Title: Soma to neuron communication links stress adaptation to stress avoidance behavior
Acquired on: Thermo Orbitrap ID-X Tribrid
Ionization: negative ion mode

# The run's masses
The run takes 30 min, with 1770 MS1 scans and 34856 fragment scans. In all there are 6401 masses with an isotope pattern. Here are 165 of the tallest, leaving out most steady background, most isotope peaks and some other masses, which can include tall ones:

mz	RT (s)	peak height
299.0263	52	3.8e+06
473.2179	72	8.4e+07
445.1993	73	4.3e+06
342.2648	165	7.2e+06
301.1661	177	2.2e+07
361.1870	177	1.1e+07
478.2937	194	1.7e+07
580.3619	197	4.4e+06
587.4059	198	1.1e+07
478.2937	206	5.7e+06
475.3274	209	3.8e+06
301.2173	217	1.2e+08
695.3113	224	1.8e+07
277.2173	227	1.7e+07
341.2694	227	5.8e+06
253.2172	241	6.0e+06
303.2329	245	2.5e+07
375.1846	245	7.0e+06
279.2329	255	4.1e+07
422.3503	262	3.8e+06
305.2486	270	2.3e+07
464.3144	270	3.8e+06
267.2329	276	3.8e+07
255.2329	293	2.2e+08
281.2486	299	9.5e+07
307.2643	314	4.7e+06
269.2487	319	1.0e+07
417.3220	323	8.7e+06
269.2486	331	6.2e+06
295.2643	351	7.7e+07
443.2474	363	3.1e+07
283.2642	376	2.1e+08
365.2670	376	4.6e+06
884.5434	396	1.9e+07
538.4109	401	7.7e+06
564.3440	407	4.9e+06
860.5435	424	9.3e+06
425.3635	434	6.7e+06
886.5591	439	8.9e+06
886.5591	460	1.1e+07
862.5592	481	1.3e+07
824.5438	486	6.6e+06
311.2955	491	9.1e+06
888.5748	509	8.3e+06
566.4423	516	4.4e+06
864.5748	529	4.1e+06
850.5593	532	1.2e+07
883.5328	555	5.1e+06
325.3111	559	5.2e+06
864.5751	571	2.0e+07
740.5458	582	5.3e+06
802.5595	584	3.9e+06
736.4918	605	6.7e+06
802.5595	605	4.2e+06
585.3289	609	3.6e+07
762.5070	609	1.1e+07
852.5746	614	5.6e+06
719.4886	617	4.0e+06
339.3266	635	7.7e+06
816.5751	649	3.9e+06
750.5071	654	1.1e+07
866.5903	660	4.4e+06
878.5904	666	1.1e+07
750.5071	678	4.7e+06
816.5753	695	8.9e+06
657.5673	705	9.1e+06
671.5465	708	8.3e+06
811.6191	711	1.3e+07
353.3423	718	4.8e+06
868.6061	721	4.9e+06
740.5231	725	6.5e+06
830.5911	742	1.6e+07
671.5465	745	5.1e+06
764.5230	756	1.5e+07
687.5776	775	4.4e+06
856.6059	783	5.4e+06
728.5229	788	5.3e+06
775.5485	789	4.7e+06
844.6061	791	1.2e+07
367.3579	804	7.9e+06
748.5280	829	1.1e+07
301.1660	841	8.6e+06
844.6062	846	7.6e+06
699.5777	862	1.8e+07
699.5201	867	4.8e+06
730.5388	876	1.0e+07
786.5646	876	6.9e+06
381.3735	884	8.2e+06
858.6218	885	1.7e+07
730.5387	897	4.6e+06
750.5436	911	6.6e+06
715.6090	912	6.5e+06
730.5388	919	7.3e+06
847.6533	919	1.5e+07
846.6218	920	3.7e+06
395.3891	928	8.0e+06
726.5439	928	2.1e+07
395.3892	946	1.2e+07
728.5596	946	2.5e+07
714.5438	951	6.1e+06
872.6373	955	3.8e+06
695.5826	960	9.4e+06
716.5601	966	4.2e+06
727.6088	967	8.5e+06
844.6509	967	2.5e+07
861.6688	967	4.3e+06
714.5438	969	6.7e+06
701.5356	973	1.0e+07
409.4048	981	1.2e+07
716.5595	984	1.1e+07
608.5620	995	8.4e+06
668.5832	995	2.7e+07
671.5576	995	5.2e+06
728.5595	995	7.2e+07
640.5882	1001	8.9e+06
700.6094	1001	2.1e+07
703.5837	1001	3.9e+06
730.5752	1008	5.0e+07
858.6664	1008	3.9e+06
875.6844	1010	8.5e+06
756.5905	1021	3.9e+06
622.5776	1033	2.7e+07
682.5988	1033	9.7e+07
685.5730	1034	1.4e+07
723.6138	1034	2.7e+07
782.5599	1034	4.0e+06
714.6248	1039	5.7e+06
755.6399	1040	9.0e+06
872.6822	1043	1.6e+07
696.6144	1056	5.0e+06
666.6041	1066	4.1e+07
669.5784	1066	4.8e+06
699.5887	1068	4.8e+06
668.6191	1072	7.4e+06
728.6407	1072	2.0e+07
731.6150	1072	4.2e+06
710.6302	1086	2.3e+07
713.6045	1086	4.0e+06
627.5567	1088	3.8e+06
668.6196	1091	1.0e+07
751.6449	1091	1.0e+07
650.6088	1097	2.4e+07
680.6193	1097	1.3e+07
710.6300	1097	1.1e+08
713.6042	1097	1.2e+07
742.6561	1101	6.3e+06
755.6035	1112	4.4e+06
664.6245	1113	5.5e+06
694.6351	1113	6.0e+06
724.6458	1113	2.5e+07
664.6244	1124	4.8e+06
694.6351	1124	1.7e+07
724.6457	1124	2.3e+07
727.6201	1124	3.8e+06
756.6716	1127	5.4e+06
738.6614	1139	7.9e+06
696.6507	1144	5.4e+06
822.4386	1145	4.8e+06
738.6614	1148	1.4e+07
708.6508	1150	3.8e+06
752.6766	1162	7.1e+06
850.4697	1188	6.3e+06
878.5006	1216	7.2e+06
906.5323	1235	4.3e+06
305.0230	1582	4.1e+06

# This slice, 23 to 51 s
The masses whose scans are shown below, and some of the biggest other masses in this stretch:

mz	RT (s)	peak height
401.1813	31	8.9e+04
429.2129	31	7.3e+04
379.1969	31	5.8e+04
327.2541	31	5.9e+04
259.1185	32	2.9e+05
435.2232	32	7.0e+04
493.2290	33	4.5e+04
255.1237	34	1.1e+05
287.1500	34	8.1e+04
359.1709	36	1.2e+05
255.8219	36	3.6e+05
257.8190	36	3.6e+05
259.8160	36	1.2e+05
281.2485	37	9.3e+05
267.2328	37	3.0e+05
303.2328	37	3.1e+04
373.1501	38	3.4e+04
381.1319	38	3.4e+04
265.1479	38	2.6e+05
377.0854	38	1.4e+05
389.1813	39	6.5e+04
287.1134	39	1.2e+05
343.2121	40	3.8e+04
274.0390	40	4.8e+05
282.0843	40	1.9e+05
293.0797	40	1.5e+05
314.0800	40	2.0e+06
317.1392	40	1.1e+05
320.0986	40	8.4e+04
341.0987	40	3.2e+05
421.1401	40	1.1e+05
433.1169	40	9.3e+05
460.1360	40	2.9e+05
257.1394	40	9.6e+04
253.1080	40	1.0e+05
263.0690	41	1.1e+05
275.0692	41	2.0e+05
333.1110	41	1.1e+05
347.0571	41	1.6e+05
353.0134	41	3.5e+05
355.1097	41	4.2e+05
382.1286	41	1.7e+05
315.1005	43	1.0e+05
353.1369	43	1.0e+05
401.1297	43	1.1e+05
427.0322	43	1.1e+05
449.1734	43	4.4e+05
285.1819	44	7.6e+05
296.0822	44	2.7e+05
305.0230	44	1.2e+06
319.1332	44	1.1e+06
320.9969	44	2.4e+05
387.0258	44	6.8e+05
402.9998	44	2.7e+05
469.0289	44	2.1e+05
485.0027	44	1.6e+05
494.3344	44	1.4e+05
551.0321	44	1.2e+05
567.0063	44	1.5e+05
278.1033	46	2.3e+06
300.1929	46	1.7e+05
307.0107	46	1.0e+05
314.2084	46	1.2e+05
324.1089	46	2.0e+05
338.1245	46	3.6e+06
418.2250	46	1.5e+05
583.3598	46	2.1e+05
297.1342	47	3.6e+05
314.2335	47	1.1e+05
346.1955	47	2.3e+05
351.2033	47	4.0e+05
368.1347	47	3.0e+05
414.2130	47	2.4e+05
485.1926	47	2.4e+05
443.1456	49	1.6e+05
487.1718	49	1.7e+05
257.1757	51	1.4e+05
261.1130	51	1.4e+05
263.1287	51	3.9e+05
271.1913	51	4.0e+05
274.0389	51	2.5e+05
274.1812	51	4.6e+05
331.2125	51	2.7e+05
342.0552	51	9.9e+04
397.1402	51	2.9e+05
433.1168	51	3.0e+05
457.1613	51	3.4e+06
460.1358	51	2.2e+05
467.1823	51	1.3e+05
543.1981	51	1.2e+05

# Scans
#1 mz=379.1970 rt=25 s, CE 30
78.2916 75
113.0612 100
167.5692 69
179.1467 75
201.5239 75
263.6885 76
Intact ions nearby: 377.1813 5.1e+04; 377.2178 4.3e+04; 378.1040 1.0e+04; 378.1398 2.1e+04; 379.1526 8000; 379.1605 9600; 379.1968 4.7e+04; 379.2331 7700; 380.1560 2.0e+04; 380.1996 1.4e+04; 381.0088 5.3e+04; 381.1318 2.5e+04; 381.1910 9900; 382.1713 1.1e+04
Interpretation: Tentative composition C17H31O9-. A better scan would help confirm this. Some main peaks are unassigned, so the spectrum may be mixed.

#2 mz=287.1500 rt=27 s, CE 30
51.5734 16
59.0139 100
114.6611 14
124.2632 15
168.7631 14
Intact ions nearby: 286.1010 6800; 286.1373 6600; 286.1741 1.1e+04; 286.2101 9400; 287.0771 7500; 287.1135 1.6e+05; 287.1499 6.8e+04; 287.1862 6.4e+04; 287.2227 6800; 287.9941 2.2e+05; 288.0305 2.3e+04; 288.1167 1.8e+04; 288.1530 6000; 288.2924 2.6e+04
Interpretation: Ion formula C14H23O6-; adduct and structure open. A better scan would help confirm this. Estimated probability 0.97. The spectrum may be mixed.

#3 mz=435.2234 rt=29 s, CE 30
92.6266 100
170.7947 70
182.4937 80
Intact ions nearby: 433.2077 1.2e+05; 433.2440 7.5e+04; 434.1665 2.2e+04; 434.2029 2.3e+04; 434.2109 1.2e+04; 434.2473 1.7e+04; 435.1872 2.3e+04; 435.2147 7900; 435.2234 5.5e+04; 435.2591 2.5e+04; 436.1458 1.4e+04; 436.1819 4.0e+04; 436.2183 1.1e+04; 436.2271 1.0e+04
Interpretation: Tentative composition C20H35O10-. A better scan would help confirm this. Some main peaks are unassigned, so the spectrum may be mixed. The spectrum may be mixed.

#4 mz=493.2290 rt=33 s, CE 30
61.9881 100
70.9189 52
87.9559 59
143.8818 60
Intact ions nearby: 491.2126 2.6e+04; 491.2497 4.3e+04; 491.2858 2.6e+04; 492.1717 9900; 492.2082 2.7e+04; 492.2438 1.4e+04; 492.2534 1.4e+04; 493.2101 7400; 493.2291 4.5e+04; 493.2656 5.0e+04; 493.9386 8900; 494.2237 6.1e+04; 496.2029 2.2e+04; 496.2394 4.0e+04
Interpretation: Tentative composition C22H37O12-. Another ion of the same compound would help confirm this. Some main peaks are unassigned, so the spectrum may be mixed. The spectrum may be mixed.

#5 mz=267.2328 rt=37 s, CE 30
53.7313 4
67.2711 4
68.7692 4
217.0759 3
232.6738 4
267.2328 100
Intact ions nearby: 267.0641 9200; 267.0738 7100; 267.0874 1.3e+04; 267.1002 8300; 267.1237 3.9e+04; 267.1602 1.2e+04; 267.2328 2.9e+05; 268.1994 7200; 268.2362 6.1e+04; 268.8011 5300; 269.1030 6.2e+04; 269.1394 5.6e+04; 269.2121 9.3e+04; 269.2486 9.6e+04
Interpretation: Ion formula C17H31O2-; adduct and structure open. A better scan would help confirm this.

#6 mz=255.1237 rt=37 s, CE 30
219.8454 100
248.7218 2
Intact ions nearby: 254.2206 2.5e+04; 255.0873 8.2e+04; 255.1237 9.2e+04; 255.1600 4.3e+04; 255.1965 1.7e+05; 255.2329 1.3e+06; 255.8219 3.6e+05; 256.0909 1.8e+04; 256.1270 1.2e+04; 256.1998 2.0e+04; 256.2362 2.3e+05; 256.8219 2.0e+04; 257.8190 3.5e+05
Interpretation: Tentative composition C13H19O5-. A better scan would help confirm this. The spectrum may be mixed.

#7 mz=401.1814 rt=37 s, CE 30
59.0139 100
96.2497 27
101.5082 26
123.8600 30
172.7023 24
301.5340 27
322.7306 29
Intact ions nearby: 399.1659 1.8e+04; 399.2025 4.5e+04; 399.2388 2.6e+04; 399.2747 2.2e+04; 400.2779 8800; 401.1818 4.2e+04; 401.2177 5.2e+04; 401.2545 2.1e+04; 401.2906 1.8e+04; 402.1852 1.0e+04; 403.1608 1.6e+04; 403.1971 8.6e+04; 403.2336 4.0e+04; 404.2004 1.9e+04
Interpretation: Tentative composition C19H29O9-. Some main peaks are unassigned, so the spectrum may be mixed. The spectrum may be mixed.

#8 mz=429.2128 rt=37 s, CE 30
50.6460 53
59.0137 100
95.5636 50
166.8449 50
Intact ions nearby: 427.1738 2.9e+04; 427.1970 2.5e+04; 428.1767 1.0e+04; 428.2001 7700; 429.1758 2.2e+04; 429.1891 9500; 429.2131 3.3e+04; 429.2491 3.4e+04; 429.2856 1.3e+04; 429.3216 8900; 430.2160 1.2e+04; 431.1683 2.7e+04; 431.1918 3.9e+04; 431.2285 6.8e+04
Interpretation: Tentative composition C21H33O9-. Another ion of the same compound would help confirm this. Some main peaks are unassigned, so the spectrum may be mixed. The spectrum may be mixed.

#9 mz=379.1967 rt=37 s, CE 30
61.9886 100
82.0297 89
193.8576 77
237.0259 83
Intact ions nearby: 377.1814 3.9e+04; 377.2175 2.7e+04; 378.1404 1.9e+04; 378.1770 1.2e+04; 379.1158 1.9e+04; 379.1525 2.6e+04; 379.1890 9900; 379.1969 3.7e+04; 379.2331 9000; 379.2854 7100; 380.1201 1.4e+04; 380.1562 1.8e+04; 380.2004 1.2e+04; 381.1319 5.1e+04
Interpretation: Tentative composition C17H31O9-. Another ion of the same compound would help confirm this. Some main peaks are unassigned, so the spectrum may be mixed. The spectrum may be mixed.

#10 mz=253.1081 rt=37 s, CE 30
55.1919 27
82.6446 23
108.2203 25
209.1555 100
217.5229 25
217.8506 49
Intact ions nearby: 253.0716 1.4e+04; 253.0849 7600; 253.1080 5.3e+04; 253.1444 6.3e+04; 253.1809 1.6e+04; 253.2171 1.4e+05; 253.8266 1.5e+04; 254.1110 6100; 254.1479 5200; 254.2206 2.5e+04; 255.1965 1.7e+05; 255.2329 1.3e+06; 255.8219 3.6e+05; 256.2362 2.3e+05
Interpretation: Tentative composition C13H17O5-. Another ion of the same compound would help confirm this. Some main peaks are unassigned, so the spectrum may be mixed. The spectrum may be mixed.

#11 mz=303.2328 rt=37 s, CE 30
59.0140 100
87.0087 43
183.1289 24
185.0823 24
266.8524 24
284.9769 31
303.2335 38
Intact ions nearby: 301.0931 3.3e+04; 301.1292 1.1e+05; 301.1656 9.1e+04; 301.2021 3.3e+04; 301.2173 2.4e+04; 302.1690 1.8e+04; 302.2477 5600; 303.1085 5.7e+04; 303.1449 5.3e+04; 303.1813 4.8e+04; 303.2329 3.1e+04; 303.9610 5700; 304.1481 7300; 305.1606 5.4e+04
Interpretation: Ion formula C20H31O2-; adduct and structure open. A better scan would help confirm this. Some main peaks are unassigned, so the spectrum may be mixed. The spectrum may be mixed.

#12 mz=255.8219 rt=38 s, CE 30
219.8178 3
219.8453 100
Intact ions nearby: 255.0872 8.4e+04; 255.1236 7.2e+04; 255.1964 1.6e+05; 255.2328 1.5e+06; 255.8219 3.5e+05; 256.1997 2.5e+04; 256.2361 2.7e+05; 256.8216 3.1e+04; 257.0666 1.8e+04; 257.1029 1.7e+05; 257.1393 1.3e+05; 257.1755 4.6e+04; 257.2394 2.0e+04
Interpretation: Reads as inorganic or metal-containing ion. A better scan would help confirm this. Estimated probability 0.78. The spectrum may be mixed.

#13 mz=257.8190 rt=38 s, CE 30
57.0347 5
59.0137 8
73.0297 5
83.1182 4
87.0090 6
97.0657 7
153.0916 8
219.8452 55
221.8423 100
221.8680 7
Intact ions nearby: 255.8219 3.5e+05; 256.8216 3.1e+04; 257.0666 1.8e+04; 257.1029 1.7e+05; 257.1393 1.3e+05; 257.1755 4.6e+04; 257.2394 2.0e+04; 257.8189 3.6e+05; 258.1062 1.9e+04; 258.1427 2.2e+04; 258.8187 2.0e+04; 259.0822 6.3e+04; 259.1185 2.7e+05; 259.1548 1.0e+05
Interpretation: Reads as inorganic or metal-containing ion. A better scan would help confirm this. Estimated probability 0.78. The spectrum may be mixed.

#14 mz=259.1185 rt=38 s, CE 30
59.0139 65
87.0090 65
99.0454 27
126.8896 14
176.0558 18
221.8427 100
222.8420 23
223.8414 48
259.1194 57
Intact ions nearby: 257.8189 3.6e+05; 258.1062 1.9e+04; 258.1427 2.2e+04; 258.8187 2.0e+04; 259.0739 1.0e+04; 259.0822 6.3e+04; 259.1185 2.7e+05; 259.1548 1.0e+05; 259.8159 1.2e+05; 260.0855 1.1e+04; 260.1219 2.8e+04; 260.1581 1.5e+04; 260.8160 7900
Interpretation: Tentative composition C12H19O6-. A better scan would help confirm this. The spectrum may be mixed.

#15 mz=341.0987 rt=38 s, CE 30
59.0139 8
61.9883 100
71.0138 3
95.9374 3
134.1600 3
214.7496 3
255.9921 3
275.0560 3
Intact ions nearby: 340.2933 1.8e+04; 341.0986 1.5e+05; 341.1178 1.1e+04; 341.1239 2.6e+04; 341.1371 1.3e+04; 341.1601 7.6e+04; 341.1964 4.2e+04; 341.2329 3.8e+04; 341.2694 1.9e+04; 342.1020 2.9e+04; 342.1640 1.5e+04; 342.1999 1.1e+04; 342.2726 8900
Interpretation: Tentative composition C14H17N2O8-. Estimated probability 0.66. The spectrum may be mixed.

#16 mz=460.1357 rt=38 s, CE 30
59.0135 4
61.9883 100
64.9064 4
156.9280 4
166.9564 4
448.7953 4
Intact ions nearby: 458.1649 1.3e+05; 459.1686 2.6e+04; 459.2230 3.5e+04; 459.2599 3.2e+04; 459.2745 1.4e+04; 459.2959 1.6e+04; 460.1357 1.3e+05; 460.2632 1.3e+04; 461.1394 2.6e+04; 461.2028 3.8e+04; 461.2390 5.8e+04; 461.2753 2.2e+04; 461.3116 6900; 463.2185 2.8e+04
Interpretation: Formula candidates: C21H22N3O9- 0.46.

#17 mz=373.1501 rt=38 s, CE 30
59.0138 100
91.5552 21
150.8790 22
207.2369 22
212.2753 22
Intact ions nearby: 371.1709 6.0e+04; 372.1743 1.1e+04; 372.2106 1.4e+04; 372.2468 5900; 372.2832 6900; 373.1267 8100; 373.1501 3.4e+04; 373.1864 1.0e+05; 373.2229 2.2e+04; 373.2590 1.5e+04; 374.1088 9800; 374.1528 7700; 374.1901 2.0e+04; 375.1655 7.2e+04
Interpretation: Tentative composition C17H25O9-. Estimated probability 0.87. The spectrum may be mixed.

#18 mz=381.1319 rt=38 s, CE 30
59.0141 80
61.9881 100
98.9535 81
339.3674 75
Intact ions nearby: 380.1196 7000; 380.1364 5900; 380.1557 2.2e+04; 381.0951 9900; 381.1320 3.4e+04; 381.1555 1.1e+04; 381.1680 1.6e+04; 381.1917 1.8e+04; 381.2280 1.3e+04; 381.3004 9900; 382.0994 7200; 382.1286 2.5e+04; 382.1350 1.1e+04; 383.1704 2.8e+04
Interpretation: Tentative composition C16H26ClO8-. Another ion of the same compound would help confirm this. Some main peaks are unassigned, so the spectrum may be mixed. The spectrum may be mixed.

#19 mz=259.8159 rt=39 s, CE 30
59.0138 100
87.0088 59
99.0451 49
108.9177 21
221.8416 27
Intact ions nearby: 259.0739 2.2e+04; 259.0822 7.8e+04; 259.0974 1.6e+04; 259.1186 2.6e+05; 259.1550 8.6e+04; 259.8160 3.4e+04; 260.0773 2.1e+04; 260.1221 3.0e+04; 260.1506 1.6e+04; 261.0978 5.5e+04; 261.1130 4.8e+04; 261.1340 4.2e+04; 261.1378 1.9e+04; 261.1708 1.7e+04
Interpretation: Unassigned. The spectrum may be mixed.

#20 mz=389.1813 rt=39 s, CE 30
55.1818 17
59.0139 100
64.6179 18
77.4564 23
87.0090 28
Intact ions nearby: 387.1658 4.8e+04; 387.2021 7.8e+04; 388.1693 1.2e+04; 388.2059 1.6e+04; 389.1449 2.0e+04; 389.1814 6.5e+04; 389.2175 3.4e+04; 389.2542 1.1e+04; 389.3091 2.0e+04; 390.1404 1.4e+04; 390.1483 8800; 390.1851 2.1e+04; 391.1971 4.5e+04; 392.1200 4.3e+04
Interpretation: Ion formula C18H29O9-; adduct and structure open. Estimated probability 0.98. The spectrum may be mixed.

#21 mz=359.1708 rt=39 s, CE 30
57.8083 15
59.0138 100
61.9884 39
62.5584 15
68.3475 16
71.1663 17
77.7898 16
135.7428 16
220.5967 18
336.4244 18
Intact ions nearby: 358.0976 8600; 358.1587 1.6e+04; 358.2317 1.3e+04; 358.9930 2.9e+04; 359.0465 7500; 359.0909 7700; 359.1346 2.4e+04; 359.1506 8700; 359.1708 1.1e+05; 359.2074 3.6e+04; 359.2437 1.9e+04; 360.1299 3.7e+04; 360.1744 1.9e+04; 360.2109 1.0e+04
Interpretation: Tentative composition C17H27O8-. A better scan would help confirm this. Some main peaks are unassigned, so the spectrum may be mixed. The spectrum may be mixed.

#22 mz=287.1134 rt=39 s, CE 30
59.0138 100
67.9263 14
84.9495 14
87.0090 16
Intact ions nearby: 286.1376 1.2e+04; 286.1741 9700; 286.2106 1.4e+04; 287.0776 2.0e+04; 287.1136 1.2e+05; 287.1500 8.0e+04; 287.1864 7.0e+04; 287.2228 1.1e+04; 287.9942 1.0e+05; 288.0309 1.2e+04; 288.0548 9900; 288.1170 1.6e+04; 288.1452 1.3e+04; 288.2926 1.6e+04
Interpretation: Ion formula C13H19O7-; adduct and structure open. Estimated probability 0.96.

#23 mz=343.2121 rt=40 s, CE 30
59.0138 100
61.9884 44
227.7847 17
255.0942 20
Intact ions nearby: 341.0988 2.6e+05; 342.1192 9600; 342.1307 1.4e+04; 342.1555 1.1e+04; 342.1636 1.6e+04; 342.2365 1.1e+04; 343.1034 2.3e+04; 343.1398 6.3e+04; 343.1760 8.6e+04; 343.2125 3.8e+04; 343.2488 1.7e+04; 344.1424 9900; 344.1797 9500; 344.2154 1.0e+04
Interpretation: Tentative composition C18H31O6-. Estimated probability 0.85. The spectrum may be mixed.

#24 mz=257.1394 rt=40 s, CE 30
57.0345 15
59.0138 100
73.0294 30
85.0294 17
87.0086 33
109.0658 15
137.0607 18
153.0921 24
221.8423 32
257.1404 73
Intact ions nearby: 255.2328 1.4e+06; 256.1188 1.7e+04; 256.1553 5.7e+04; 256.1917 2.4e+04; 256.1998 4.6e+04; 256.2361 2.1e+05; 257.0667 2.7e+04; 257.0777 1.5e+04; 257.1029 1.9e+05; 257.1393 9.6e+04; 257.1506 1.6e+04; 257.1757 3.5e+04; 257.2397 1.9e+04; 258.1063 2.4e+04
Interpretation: Ion formula C13H21O5-; adduct and structure open. Estimated probability 0.95.

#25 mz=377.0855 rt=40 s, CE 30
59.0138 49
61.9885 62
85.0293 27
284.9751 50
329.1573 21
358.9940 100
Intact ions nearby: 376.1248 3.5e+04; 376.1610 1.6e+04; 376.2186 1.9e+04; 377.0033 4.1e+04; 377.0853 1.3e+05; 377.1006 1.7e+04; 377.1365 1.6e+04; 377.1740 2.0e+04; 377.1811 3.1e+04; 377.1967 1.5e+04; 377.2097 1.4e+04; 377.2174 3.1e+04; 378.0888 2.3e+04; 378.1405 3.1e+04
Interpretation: Unassigned. The spectrum may be mixed.

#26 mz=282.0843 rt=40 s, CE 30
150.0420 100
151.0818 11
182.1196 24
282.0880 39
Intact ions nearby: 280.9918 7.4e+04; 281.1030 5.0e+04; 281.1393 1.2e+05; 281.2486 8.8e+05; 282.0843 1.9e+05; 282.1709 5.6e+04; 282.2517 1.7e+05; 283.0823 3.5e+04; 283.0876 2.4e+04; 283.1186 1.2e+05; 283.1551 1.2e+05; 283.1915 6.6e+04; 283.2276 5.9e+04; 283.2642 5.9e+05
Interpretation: Tentative composition C10H12N5O5-. Estimated probability 0.68. The spectrum may be mixed.
Possible structures for C10H13N5O5 [M-H]- (probability): 0.26 Guanosine, Nc1nc2c(ncn2C2OC(CO)C(O)C2O)c(=O)[nH]1; 0.06 Crotonoside, Nc1nc(O)nc2c1ncn2C1OC(CO)C(O)C1O; 0.03 9-pentofuranosyl-9H-purin-6-amine 1-oxide, N=c1c2ncn(C3OC(CO)C(O)C3O)c2ncn1O; 0.65 not listed

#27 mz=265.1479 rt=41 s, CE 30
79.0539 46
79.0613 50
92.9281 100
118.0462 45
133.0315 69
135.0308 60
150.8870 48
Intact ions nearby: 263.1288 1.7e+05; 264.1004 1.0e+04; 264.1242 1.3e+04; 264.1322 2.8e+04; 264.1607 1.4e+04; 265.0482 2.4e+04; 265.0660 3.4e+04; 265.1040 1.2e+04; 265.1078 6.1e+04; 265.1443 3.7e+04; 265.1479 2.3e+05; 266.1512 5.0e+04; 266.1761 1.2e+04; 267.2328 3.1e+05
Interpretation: Tentative composition C12H25O4S-. A better scan would help confirm this. Some main peaks are unassigned, so the spectrum may be mixed.

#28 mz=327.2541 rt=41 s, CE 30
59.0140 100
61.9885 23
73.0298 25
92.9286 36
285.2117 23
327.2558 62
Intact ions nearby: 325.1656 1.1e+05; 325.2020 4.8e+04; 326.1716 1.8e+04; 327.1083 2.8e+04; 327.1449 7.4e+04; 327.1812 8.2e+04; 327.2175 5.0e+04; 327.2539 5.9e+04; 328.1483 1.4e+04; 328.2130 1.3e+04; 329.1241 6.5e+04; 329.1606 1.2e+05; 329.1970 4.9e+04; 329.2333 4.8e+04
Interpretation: Ion formula C19H35O4-; adduct and structure open. Estimated probability 0.94.

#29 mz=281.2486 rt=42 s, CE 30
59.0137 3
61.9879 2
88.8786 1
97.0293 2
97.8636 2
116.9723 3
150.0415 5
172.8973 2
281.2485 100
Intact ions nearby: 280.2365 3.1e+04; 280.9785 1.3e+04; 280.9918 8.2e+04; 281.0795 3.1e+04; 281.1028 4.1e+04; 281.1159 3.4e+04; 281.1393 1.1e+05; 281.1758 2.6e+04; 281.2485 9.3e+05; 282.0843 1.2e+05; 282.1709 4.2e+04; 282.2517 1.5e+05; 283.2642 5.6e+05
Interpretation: Tentative composition C18H33O2-. Another ion of the same compound would help confirm this.

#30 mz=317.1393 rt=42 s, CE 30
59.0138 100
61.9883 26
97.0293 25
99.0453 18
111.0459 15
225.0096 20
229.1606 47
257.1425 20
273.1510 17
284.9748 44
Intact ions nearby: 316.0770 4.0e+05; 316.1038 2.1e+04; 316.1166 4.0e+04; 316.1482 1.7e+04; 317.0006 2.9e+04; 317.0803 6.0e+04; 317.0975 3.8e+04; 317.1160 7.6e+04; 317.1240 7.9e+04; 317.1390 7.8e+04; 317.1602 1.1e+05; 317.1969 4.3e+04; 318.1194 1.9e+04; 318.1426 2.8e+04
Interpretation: Tentative composition C18H21O5-. A better scan would help confirm this. Estimated probability 0.83. The spectrum may be mixed.

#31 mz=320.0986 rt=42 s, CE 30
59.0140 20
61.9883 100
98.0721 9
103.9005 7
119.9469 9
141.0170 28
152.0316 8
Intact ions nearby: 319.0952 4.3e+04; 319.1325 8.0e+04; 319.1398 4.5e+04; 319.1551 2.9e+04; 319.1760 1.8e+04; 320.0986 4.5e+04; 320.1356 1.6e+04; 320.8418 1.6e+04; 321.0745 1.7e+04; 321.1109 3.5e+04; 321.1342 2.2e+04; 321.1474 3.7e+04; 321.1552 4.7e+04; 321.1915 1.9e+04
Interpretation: Formula candidates: C12H18NO9- 0.54. The spectrum may be mixed.

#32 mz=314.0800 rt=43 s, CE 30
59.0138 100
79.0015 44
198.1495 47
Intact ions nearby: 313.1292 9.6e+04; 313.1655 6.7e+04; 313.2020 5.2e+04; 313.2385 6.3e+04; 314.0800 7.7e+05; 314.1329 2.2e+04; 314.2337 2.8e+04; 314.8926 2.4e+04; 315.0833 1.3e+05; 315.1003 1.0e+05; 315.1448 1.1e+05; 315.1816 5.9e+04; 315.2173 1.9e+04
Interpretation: C14H17ClNO5-; most likely C14H17NO5 as [M+Cl]-. No structure assigned. Another ion of the same compound would help confirm this. Estimated probability 0.76.

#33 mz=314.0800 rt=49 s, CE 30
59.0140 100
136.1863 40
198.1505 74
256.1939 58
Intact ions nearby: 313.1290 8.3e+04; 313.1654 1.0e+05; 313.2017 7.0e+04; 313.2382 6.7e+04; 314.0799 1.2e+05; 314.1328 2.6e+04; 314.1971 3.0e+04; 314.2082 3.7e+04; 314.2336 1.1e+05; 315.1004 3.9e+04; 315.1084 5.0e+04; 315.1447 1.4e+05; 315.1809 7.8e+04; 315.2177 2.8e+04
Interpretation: Tentative composition C14H17ClNO5-. Another ion of the same compound would help confirm this. Some main peaks are unassigned, so the spectrum may be mixed. The spectrum may be mixed.

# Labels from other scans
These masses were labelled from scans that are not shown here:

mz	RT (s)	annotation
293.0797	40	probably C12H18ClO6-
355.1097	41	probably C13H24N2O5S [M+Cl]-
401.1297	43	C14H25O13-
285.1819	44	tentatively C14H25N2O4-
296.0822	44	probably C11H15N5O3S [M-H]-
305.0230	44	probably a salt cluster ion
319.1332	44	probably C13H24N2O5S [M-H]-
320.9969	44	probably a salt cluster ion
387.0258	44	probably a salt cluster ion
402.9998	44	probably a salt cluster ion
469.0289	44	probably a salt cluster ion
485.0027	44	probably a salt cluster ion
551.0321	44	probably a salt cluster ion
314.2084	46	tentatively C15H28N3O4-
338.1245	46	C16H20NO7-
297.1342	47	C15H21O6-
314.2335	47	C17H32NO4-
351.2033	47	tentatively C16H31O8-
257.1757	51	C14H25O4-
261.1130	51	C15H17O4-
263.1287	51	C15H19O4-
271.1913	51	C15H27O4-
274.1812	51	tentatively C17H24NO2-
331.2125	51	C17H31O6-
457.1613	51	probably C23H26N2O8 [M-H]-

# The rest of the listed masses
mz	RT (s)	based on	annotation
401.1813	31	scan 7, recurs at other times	tentatively C19H29O9- (the spectrum may be mixed) (perhaps background, or a peak's tail)
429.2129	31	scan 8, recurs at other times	tentatively C21H33O9- (the spectrum may be mixed) (perhaps background, or a peak's tail)
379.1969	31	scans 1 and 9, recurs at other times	tentatively C17H31O9- (the spectrum may be mixed) (perhaps background, or a peak's tail)
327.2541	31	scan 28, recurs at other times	C19H35O4- (perhaps background, or a peak's tail)
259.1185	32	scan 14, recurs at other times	tentatively C12H19O6- (the spectrum may be mixed) (perhaps background, or a peak's tail)
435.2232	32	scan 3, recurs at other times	tentatively C20H35O10- (the spectrum may be mixed) (perhaps background, or a peak's tail)
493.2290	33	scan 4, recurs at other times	tentatively C22H37O12- (the spectrum may be mixed) (perhaps background, or a peak's tail)
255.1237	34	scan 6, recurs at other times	tentatively C13H19O5- (the spectrum may be mixed) (perhaps background, or a peak's tail)
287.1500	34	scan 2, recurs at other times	probably C14H23O6- (the spectrum may be mixed) (perhaps background, or a peak's tail)
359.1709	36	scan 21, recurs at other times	tentatively C17H27O8- (the spectrum may be mixed) (perhaps background, or a peak's tail)
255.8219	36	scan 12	probably an inorganic or metal-containing ion
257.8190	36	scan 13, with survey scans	probably an isotope peak of 255.8219
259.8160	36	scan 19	unlabelled
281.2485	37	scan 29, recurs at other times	tentatively C18H33O2- (perhaps background, or a peak's tail)
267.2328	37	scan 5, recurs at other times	probably C17H31O2- (perhaps background, or a peak's tail)
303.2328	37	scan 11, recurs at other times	probably C20H31O2- (the spectrum may be mixed) (perhaps background, or a peak's tail)
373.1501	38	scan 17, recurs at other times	tentatively C17H25O9- (the spectrum may be mixed) (perhaps background, or a peak's tail)
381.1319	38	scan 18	tentatively C16H26ClO8- (the spectrum may be mixed)
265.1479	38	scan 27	tentatively C12H25O4S- (the spectrum may be mixed)
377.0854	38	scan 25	unlabelled
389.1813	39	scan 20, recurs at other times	C18H29O9- (the spectrum may be mixed) (perhaps background, or a peak's tail)
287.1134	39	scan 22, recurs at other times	C13H19O7- (perhaps background, or a peak's tail)
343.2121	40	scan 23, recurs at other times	tentatively C18H31O6- (the spectrum may be mixed) (perhaps background, or a peak's tail)
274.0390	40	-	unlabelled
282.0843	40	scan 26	tentatively C10H12N5O5- (the spectrum may be mixed)
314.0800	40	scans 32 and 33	probably C14H17NO5 [M+Cl]-
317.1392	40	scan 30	tentatively C18H21O5- (the spectrum may be mixed)
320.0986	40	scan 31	unlabelled
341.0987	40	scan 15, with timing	probably [M+NO3]- of the molecule that gives 314.0800 (C14H17NO5)
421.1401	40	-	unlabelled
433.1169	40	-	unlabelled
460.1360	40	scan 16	unlabelled
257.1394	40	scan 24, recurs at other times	C13H21O5- (perhaps background, or a peak's tail)
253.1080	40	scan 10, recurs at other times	tentatively C13H17O5- (the spectrum may be mixed) (perhaps background, or a peak's tail)
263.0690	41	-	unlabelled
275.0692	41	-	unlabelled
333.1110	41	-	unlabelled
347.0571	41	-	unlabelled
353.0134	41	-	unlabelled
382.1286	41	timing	probably [M+NO3]- of the molecule that gives 355.1097 (C13H24N2O5S)
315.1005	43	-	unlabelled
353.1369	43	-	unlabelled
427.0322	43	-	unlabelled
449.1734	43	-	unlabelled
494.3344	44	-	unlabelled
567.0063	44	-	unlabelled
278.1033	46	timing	probably [M-H]- of the molecule that gives 338.1245 (C14H17NO5)
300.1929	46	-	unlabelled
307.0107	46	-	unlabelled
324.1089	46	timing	probably [M+HCOO]- of the molecule that gives 338.1245 (C14H17NO5)
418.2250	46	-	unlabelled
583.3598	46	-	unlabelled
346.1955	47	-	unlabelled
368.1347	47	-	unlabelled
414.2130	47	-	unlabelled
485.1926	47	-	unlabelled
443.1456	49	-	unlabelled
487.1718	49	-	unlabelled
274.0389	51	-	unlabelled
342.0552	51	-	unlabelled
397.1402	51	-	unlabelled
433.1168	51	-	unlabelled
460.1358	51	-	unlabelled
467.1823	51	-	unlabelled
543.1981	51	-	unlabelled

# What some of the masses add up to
- At 40 s, 2 masses probably come from one molecule, C14H17NO5: 314.0800 [M+Cl]- and 341.0987 [M+NO3]-.
- At 41 s, 2 masses probably come from one molecule, C13H24N2O5S: 355.1097 [M+Cl]- and 382.1286 [M+NO3]-.
- At 46 s, 3 masses probably come from one molecule, C14H17NO5: 338.1245 [M+CH3COO]-, 278.1033 [M-H]- and 324.1089 [M+HCOO]-.